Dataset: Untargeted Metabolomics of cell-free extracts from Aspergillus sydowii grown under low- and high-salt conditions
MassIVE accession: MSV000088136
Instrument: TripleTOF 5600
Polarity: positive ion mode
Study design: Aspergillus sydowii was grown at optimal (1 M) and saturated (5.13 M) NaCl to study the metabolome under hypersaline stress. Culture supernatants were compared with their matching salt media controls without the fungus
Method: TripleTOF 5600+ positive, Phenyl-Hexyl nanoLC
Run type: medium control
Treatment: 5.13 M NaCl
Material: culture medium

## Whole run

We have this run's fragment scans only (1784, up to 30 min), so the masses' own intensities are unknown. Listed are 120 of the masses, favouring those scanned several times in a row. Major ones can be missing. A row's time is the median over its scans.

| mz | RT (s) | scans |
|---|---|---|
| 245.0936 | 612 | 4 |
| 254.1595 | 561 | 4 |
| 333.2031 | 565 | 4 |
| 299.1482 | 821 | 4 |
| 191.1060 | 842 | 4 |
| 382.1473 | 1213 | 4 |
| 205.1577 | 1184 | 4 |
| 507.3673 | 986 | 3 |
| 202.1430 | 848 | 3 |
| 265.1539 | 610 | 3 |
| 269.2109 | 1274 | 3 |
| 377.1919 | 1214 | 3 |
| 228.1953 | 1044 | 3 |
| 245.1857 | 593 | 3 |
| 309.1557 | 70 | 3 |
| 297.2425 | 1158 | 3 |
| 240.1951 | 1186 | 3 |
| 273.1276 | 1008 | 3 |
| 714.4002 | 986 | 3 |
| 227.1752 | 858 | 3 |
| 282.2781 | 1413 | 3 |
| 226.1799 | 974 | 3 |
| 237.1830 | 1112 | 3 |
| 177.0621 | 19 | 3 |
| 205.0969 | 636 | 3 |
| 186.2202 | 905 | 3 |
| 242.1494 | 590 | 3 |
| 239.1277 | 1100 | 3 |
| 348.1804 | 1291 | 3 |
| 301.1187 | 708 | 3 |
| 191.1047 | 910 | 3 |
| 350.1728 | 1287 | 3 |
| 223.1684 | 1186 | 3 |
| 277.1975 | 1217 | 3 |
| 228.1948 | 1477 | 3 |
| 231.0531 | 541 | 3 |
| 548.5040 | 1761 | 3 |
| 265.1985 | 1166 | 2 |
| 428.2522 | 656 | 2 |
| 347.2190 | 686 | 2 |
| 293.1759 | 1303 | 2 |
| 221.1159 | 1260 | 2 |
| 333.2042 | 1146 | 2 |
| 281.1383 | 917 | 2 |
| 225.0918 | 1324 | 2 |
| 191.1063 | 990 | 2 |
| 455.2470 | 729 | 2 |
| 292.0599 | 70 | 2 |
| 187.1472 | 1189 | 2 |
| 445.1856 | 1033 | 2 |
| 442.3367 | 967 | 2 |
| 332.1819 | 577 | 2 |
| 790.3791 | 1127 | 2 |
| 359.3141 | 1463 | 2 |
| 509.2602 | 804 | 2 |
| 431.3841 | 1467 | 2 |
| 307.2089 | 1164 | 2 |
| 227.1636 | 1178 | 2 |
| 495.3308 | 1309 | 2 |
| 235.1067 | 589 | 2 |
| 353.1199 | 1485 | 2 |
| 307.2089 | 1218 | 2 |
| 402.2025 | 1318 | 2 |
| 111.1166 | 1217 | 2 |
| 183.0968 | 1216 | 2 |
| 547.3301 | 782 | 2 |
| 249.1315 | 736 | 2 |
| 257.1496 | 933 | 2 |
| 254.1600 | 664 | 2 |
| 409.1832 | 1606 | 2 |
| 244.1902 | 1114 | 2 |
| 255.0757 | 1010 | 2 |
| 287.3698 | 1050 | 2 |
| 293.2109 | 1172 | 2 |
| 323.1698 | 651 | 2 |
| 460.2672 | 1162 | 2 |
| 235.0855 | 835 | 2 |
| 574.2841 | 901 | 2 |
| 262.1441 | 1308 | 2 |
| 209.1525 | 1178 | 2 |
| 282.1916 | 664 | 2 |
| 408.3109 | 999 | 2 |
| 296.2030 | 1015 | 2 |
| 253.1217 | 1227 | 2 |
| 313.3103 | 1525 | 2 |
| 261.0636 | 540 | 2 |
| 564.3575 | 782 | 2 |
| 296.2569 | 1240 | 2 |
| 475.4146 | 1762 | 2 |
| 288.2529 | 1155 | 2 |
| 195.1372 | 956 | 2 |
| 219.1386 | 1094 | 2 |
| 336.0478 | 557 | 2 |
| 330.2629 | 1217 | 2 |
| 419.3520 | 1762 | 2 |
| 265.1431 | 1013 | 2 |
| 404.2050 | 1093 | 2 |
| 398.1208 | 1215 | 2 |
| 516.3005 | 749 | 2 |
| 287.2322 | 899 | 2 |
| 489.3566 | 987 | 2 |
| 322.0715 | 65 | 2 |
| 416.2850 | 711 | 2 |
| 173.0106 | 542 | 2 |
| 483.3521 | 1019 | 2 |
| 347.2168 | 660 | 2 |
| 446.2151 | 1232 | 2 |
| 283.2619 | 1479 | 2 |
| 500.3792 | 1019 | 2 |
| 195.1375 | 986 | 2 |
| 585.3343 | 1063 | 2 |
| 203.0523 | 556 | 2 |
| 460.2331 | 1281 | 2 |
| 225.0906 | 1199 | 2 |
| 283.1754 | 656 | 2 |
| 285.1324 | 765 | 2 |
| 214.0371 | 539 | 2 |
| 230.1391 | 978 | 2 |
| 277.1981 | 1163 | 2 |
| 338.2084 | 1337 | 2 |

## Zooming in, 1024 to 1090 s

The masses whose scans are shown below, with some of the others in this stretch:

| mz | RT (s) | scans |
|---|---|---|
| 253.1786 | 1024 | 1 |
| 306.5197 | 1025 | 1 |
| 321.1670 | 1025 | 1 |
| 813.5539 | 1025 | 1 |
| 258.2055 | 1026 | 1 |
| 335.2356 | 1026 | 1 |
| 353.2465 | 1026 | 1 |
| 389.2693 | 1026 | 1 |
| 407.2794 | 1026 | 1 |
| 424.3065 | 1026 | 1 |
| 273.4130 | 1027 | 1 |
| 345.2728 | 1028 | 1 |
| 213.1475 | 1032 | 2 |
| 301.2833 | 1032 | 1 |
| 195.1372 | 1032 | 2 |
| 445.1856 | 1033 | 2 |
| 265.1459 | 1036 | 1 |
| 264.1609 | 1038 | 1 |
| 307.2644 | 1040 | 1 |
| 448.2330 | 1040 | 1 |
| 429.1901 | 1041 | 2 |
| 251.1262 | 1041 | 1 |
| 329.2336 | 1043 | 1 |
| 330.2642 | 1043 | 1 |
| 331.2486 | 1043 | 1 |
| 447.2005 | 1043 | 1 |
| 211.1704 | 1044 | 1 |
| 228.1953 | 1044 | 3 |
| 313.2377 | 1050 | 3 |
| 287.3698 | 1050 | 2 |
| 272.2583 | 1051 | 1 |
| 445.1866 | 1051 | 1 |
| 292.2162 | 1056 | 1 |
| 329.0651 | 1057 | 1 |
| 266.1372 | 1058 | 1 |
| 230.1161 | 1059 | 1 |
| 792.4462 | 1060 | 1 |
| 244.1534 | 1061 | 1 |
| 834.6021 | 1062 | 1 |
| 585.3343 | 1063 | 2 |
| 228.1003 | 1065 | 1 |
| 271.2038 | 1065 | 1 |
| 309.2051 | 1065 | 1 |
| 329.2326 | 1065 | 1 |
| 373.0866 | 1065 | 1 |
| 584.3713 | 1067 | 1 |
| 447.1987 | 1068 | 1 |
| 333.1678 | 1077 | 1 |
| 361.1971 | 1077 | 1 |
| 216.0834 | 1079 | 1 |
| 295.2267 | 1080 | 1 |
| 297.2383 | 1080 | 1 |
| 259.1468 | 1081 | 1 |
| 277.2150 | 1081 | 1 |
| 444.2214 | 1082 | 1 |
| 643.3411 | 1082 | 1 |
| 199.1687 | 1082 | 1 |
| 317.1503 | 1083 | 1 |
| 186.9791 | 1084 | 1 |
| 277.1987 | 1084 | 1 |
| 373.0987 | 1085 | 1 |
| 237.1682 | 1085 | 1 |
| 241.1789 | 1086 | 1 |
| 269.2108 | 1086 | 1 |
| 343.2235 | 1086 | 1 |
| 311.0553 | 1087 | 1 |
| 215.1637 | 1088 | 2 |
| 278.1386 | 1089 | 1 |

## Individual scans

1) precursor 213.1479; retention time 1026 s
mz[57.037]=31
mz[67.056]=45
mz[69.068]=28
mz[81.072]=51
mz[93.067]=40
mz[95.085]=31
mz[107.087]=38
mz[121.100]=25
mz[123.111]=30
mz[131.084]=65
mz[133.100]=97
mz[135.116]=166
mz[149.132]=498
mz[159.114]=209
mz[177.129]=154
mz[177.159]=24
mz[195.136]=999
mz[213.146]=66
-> The ion is C12H21O3+. (p = 1.00).
Annotated peaks:
- 131.084 C10H11+
- 133.100 C10H13+
- 135.116 C10H15+ (loss of C2H6O3)
- 149.132 C11H17+ (loss of CH2O2 + H2O)
- 177.129 C12H17O+ (loss of 2 H2O)
- 195.136 C12H19O2+ (loss of H2O)

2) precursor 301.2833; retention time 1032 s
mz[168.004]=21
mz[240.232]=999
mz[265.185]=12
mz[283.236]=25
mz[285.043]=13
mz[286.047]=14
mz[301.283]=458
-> Likely formula C17H36N2O2 ([M+H]+, ion C17H37N2O2+). (p = 0.99).
Annotated peaks:
- 240.232 C15H30NO+ (loss of C2H7NO)
- 301.283 C17H37N2O2+ precursor

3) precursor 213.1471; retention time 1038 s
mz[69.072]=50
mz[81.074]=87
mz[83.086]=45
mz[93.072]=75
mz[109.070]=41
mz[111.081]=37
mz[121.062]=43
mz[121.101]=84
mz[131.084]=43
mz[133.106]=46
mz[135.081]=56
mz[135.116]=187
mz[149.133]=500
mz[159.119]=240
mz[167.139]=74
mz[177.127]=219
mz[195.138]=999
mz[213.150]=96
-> Likely formula C12H20O3 ([M+H]+, ion C12H21O3+). (p = 0.82).
Annotated peaks:
- 83.086 C6H11+
- 121.101 C9H13+ (loss of C3H8O3)
- 131.084 C10H11+
- 135.081 C9H11O+
- 135.116 C10H15+ (loss of C2H6O3)
- 149.133 C11H17+ (loss of CH2O2 + H2O)
- 177.127 C12H17O+ (loss of 2 H2O)
- 195.138 C12H19O2+ (loss of H2O)
- 213.150 C12H21O3+ precursor
Candidates, with the chance of each:
- Dodecanedioic acid, O=C(O)CCCCCCCCCCC(=O)O as [M+H-H2O]+: 17%
- oxacyclotridecane-2,9-dione, O=C1CCCCCCC(=O)OCCCC1 as [M+H]+: 5%
- something else: 78%

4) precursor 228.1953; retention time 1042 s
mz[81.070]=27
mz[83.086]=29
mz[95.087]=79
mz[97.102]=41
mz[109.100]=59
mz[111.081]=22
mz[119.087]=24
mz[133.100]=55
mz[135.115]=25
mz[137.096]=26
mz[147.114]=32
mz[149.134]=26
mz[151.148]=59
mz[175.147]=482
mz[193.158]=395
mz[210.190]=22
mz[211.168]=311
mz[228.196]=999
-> The ion is C13H26NO2+. (p = 1.00). Likely class: Fatty Acyls.
Annotated peaks:
- 81.070 C6H9+
- 83.086 C6H11+
- 95.087 C7H11+
- 97.102 C7H13+
- 111.081 C7H11O+
- 119.087 C9H11+
- 133.100 C10H13+
- 135.115 C10H15+
- 151.148 C11H19+ (loss of C2H7NO2)
- 175.147 C13H19+ (loss of 2 H2O + NH3)
- 193.158 C13H21O+ (loss of H2O + NH3)
- 211.168 C13H23O2+ (loss of NH3)
- 228.196 C13H26NO2+ precursor

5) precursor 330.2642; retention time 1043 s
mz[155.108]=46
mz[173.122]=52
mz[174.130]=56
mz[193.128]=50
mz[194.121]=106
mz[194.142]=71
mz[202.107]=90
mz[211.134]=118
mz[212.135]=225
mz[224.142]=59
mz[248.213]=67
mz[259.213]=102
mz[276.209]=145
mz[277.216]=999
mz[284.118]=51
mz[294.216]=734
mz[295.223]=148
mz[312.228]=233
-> Likely formula C18H32O4 ([M+NH4]+, ion C18H36NO4+). (p = 0.72).
Annotated peaks:
- 155.108 C9H15O2+
- 202.107 C9H16NO4+
- 277.216 C18H29O2+ (loss of 2 H2O + NH3)

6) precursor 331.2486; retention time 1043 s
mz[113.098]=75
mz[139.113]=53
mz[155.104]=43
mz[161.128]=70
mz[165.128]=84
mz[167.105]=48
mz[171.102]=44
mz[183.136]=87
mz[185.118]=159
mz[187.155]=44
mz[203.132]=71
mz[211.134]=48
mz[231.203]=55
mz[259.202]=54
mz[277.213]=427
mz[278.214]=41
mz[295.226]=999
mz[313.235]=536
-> Likely formula C18H34O5 ([M+H]+, ion C18H35O5+). (p = 0.95). Likely class: Fatty Acyls.
Annotated peaks:
- 113.098 C7H13O+
- 139.113 C9H15O+
- 165.128 C11H17O+
- 171.102 C9H15O3+
- 185.118 C10H17O3+
- 295.226 C18H31O3+ (loss of 2 H2O)
- 313.235 C18H33O4+ (loss of H2O)

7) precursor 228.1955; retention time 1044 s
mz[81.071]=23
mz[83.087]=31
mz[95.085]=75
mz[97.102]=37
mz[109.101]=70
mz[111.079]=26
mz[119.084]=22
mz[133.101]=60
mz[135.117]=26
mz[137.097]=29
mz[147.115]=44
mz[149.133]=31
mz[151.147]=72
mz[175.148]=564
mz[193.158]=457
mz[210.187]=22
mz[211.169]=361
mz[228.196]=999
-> The ion is C13H26NO2+. (p = 1.00). Likely class: Fatty Acyls.
Annotated peaks:
- 81.071 C6H9+
- 95.085 C7H11+
- 97.102 C7H13+
- 109.101 C8H13+
- 111.079 C7H11O+
- 133.101 C10H13+
- 135.117 C10H15+
- 149.133 C11H17+
- 151.147 C11H19+ (loss of C2H7NO2)
- 175.148 C13H19+ (loss of 2 H2O + NH3)
- 193.158 C13H21O+ (loss of H2O + NH3)
- 211.169 C13H23O2+ (loss of NH3)
- 228.196 C13H26NO2+ precursor

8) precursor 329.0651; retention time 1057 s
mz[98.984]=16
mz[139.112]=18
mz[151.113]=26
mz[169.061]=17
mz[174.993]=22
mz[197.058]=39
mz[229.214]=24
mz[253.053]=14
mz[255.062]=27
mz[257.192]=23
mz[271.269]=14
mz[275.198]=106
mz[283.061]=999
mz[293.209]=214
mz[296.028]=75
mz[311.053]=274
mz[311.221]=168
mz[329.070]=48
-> Likely formula C17H12O7 ([M+H]+, ion C17H13O7+). (p = 0.94).
Annotated peaks:
- 283.061 C16H11O5+ (loss of CH2O2)
- 311.053 C17H11O6+ (loss of H2O)

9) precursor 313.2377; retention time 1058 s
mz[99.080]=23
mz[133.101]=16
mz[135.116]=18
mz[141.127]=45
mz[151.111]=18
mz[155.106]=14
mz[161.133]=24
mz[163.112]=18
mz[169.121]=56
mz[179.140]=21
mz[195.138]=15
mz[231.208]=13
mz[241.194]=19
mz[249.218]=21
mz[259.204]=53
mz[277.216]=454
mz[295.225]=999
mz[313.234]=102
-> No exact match. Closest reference: FA 18:3;O ([M+H]+ 295.2268), shifted by +18.0106 (+H2O). Ion formula C18H33O4+. Reads as water added: a hydrated form, or a less dehydrated ion of the same compound. The scaffold is a hypothesis.
Annotated peaks:
- 135.116 C10H15+
- 151.111 C10H15O+
- 161.133 C12H17+
- 163.112 C11H15O+
- 169.121 C10H17O2+
- 241.194 C18H25+
- 259.204 C18H27O+ (loss of 3 H2O)
- 277.216 C18H29O2+ (loss of 2 H2O)
- 295.225 C18H31O3+ (loss of H2O)
- 313.234 C18H33O4+ precursor

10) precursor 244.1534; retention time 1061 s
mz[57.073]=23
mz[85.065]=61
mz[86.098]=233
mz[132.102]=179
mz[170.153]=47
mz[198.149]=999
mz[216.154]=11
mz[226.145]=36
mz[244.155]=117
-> The ion is C12H22NO4+. (p = 1.00). Likely class: Carboxylic acids and derivatives.
Annotated peaks:
- 85.065 C5H9O+
- 86.098 C5H12N+
- 132.102 C6H14NO2+
- 170.153 C10H20NO+ (loss of C2H2O3)
- 198.149 C11H20NO2+ (loss of CH2O2)
- 244.155 C12H22NO4+ precursor

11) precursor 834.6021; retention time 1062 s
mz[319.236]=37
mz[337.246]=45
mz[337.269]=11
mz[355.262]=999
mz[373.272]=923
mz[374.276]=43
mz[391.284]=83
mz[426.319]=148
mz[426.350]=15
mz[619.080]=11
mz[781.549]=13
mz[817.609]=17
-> The ion is C48H84NO10+. (p = 0.95).
Annotated peaks:
- 355.262 C24H35O2+
- 373.272 C24H37O3+
- 391.284 C24H39O4+

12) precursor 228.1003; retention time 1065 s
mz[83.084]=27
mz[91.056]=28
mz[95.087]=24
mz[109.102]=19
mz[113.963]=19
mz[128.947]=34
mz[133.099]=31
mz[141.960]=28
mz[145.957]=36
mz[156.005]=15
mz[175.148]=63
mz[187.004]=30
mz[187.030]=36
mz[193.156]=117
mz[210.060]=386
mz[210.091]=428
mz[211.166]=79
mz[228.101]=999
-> Best ion formula, uncertain: C14H14NO2+.

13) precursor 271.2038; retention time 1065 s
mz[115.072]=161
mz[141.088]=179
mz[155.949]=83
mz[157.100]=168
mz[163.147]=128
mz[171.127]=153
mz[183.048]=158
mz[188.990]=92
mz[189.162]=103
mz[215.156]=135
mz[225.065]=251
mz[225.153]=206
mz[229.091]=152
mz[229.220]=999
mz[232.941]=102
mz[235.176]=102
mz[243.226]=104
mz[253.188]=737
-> Unknown.

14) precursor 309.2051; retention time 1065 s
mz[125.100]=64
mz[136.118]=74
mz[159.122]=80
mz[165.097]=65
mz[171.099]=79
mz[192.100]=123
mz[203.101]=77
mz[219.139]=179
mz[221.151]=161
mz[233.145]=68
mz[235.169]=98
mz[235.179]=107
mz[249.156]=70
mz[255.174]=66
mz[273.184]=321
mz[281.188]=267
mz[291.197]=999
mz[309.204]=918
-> The ion is C18H29O4+. (p = 0.90).
Annotated peaks:
- 219.139 C14H19O2+ (loss of C4H10O2)
- 235.169 C15H23O2+ (loss of C3H6O2)
- 255.174 C18H23O+ (loss of 3 H2O)
- 273.184 C18H25O2+ (loss of 2 H2O)
- 291.197 C18H27O3+ (loss of H2O)
- 309.204 C18H29O4+ precursor

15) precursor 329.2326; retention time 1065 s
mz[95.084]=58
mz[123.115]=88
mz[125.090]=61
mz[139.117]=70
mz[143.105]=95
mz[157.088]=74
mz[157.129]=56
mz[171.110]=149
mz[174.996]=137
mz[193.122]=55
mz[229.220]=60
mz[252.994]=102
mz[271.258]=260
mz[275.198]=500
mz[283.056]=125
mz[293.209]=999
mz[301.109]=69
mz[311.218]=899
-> Best ion formula, uncertain: C18H33O5+.

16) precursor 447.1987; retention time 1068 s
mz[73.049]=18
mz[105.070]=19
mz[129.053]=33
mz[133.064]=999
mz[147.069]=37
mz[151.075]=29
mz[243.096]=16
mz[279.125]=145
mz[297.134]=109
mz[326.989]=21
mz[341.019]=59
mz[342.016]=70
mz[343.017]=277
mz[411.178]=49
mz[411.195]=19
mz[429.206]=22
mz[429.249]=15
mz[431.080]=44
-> The ion is C24H31O8+. (p = 0.91). Likely class: Benzene and substituted derivatives.
Annotated peaks:
- 133.064 C9H9O+
- 279.125 C15H19O5+
- 297.134 C15H21O6+
- 411.178 C24H27O6+ (loss of 2 H2O)

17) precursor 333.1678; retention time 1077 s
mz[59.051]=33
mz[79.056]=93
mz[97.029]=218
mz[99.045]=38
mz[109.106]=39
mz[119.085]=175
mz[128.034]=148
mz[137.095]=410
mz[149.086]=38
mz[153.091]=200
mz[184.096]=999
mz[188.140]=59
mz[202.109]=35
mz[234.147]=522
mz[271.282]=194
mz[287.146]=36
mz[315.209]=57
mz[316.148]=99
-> Best ion formula, uncertain: C14H25N2O7+. Another ion of the same compound would help confirm this. (p = 0.53).
Annotated peaks:
- 79.056 C6H7+
- 97.029 C5H5O2+
- 119.085 C9H11+
- 128.034 C5H6NO3+
- 137.095 C9H13O+
- 153.091 C9H13O2+
- 184.096 C9H14NO3+

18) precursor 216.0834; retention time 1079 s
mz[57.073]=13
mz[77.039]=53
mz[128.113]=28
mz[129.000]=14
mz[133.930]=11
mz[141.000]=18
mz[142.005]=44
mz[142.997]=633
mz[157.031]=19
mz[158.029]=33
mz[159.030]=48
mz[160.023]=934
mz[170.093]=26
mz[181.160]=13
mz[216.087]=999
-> Small ions: 77.039 C6H5+.

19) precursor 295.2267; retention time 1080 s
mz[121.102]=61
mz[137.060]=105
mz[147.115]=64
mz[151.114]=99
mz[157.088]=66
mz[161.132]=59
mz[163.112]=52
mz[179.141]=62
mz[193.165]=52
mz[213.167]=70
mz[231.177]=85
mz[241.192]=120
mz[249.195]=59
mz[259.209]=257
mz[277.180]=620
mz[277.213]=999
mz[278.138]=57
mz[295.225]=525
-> Likely formula C18H30O3 ([M+H]+, ion C18H31O3+).

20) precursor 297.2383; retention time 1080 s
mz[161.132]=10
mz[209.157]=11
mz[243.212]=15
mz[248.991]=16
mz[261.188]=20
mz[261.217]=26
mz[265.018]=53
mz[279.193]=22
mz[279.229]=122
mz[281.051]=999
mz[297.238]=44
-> Likely siloxane background ion. (p = 0.95)

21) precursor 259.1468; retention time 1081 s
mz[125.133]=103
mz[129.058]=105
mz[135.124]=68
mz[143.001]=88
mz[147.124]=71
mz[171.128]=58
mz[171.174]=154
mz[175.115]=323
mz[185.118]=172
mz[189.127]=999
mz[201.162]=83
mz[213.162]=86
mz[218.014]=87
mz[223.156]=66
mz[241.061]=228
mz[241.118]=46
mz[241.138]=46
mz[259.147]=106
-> Small ions: 147.124 C5H15N4O+, 125.133 C9H17+.

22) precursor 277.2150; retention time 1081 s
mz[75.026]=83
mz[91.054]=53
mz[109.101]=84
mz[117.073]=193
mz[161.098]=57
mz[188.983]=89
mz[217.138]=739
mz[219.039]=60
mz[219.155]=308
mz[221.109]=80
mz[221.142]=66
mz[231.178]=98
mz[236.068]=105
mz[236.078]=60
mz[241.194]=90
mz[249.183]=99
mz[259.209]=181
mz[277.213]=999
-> Mass differences fit C2H4 to 249.183, 2 H2O to 241.194. Small ions: 109.101 C8H13+.

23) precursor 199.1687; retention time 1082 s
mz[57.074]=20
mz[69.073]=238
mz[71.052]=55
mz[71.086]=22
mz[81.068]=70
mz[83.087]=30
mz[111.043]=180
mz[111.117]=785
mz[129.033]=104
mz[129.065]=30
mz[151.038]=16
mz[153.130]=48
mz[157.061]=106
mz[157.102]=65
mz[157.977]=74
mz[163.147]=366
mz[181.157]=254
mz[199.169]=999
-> The ion is C12H23O2+. This scan alone may not settle the call. (p = 0.91).
Annotated peaks:
- 111.117 C8H15+ (loss of C4H8O2)
- 163.147 C12H19+ (loss of 2 H2O)
- 181.157 C12H21O+ (loss of H2O)
- 199.169 C12H23O2+ precursor

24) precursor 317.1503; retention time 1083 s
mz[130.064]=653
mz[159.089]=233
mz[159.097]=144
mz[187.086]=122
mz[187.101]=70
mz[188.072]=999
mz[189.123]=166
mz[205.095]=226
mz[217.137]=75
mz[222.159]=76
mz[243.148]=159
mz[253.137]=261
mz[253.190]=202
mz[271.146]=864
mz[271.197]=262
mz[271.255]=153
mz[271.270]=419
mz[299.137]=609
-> Likely formula C17H20N2O4 ([M+H]+, ion C17H21N2O4+). (p = 0.84). Likely class: Carboxylic acids and derivatives.
Annotated peaks:
- 130.064 C9H8N+
- 187.086 C11H11N2O+
- 188.072 C11H10NO2+
- 205.095 C11H13N2O2+
- 243.148 C15H19N2O+ (loss of C2H2O3)
- 271.146 C16H19N2O2+ (loss of CH2O2)
- 299.137 C17H19N2O3+ (loss of H2O)

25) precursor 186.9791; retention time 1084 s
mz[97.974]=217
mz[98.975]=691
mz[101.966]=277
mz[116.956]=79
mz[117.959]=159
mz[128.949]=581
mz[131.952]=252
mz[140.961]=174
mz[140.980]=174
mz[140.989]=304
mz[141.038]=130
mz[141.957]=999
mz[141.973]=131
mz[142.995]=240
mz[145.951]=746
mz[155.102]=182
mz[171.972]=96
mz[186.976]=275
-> Likely inorganic or metal-containing ion. (p = 0.80)

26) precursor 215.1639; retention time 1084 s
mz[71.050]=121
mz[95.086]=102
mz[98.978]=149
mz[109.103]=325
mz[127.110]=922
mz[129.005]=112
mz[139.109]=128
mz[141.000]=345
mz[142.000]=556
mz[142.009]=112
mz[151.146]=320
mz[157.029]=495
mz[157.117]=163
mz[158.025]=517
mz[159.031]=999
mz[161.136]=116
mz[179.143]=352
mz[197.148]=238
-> Best ion formula, uncertain: C12H23O3+. This scan alone may not settle the call.

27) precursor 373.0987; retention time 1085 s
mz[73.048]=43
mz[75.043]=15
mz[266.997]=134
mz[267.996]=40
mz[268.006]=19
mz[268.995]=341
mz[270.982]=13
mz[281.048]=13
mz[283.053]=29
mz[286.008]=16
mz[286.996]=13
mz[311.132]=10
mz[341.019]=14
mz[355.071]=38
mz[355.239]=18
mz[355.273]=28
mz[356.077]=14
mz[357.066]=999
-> Formula candidates: C13H17N4O9+, score 0.17.

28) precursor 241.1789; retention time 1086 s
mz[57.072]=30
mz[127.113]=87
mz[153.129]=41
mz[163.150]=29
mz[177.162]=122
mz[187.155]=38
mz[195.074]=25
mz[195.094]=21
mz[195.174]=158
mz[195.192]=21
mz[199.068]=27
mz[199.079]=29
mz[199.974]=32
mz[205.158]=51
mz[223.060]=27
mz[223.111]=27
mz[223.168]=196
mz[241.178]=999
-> Best ion formula, uncertain: C14H25O3+. (p = 0.89).
Annotated peaks:
- 127.113 C8H15O+
- 195.174 C13H23O+ (loss of CH2O2)
- 205.158 C14H21O+ (loss of 2 H2O)
- 223.168 C14H23O2+ (loss of H2O)
- 241.178 C14H25O3+ precursor

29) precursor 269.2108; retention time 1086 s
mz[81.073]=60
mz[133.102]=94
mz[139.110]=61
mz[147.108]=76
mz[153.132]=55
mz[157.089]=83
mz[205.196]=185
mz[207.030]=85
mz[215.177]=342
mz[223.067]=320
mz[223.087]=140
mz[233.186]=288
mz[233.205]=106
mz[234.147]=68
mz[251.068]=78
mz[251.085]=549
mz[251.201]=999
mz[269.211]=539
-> Best ion formula, uncertain: C16H29O3+.

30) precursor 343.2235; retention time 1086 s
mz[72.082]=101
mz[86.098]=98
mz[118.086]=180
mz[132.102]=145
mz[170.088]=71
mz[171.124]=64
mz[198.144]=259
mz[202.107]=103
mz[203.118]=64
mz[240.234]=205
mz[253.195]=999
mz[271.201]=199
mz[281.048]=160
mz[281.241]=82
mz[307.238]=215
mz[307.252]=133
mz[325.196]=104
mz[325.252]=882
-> Best ion formula, uncertain: C22H31O3+. The call may need more than this one scan. Much of the strong signal is not assigned to this ion.

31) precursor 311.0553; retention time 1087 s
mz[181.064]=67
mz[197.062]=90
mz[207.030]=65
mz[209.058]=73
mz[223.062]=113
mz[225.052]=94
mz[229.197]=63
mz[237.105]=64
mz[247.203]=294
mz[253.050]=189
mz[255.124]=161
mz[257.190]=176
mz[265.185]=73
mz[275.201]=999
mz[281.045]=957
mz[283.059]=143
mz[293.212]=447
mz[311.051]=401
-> The ion is C17H11O6+. This scan alone may not settle the call.

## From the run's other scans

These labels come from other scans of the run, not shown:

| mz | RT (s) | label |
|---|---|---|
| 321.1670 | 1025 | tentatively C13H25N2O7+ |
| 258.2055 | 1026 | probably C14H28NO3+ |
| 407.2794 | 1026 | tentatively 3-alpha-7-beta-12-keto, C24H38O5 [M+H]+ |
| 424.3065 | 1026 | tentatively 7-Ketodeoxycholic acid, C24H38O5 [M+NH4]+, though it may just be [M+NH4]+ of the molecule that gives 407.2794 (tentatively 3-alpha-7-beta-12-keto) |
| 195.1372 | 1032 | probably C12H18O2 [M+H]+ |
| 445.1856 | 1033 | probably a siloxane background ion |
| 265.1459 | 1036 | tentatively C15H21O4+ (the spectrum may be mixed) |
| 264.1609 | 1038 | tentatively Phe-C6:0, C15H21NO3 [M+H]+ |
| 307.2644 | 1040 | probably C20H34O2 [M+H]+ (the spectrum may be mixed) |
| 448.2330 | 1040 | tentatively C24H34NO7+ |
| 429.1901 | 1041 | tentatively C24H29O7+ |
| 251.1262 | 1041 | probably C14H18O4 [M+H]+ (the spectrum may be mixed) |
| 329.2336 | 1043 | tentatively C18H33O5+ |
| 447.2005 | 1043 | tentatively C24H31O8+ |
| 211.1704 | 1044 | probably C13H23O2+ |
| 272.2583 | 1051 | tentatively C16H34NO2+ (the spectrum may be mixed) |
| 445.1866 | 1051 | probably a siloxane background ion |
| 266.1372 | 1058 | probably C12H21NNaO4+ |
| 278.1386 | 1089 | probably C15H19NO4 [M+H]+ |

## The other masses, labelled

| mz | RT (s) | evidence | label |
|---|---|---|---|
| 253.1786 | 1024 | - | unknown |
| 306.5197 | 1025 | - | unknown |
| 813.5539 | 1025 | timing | probably [2M+H]+ of the molecule that gives 407.2794 (tentatively 3-alpha-7-beta-12-keto) |
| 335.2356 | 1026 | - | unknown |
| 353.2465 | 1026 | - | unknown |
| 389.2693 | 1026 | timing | probably [M+H-H2O]+ of the molecule that gives 407.2794 (tentatively 3-alpha-7-beta-12-keto) |
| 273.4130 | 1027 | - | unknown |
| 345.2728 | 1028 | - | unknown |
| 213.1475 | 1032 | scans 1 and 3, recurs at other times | probably C12H20O3 [M+H]+ (perhaps background, or a peak's tail) |
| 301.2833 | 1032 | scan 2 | probably C17H36N2O2 [M+H]+ |
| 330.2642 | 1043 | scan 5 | probably C18H32O4 [M+NH4]+ |
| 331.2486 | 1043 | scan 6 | probably C18H34O5 [M+H]+ |
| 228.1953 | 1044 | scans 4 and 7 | C13H26NO2+ |
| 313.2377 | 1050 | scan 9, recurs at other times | C18H33O4+ (perhaps background, or a peak's tail) |
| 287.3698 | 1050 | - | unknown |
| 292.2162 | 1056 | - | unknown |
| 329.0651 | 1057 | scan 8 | probably C17H12O7 [M+H]+ |
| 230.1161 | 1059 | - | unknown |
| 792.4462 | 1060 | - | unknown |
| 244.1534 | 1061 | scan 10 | C12H22NO4+ |
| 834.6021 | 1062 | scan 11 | C48H84NO10+ |
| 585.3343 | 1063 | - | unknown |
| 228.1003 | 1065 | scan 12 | tentatively C14H14NO2+ |
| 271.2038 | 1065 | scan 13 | unknown |
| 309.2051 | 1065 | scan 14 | C18H29O4+ |
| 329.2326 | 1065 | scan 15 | tentatively C18H33O5+ |
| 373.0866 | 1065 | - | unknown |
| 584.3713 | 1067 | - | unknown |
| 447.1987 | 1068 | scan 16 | C24H31O8+ |
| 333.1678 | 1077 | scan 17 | tentatively C14H25N2O7+ |
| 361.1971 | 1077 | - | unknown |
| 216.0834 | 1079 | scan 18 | unknown |
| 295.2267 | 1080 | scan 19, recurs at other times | probably C18H30O3 [M+H]+ (perhaps background, or a peak's tail) |
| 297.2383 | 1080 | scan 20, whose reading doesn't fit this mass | unknown |
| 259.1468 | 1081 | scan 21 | unknown |
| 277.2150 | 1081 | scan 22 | unknown |
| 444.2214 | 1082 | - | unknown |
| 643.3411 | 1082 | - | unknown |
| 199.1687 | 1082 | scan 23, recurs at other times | probably C12H23O2+ (perhaps background, or a peak's tail) |
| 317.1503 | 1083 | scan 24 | probably C17H20N2O4 [M+H]+ |
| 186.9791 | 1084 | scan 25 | probably an inorganic or metal-containing ion |
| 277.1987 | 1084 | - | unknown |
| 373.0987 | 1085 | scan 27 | unknown |
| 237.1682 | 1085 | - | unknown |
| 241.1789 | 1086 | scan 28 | tentatively C14H25O3+ |
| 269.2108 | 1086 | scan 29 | tentatively C16H29O3+ |
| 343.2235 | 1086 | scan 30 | tentatively C22H31O3+ (the spectrum may be mixed) |
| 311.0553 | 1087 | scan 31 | probably C17H11O6+ |
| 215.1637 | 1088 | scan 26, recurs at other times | tentatively C12H23O3+ (perhaps background, or a peak's tail) |

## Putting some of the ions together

- At 1026 s, 3 masses probably come from one molecule, tentatively 3-alpha-7-beta-12-keto (C24H38O5): 407.2794 [M+H]+, 389.2693 [M+H-H2O]+ and 813.5539 [2M+H]+.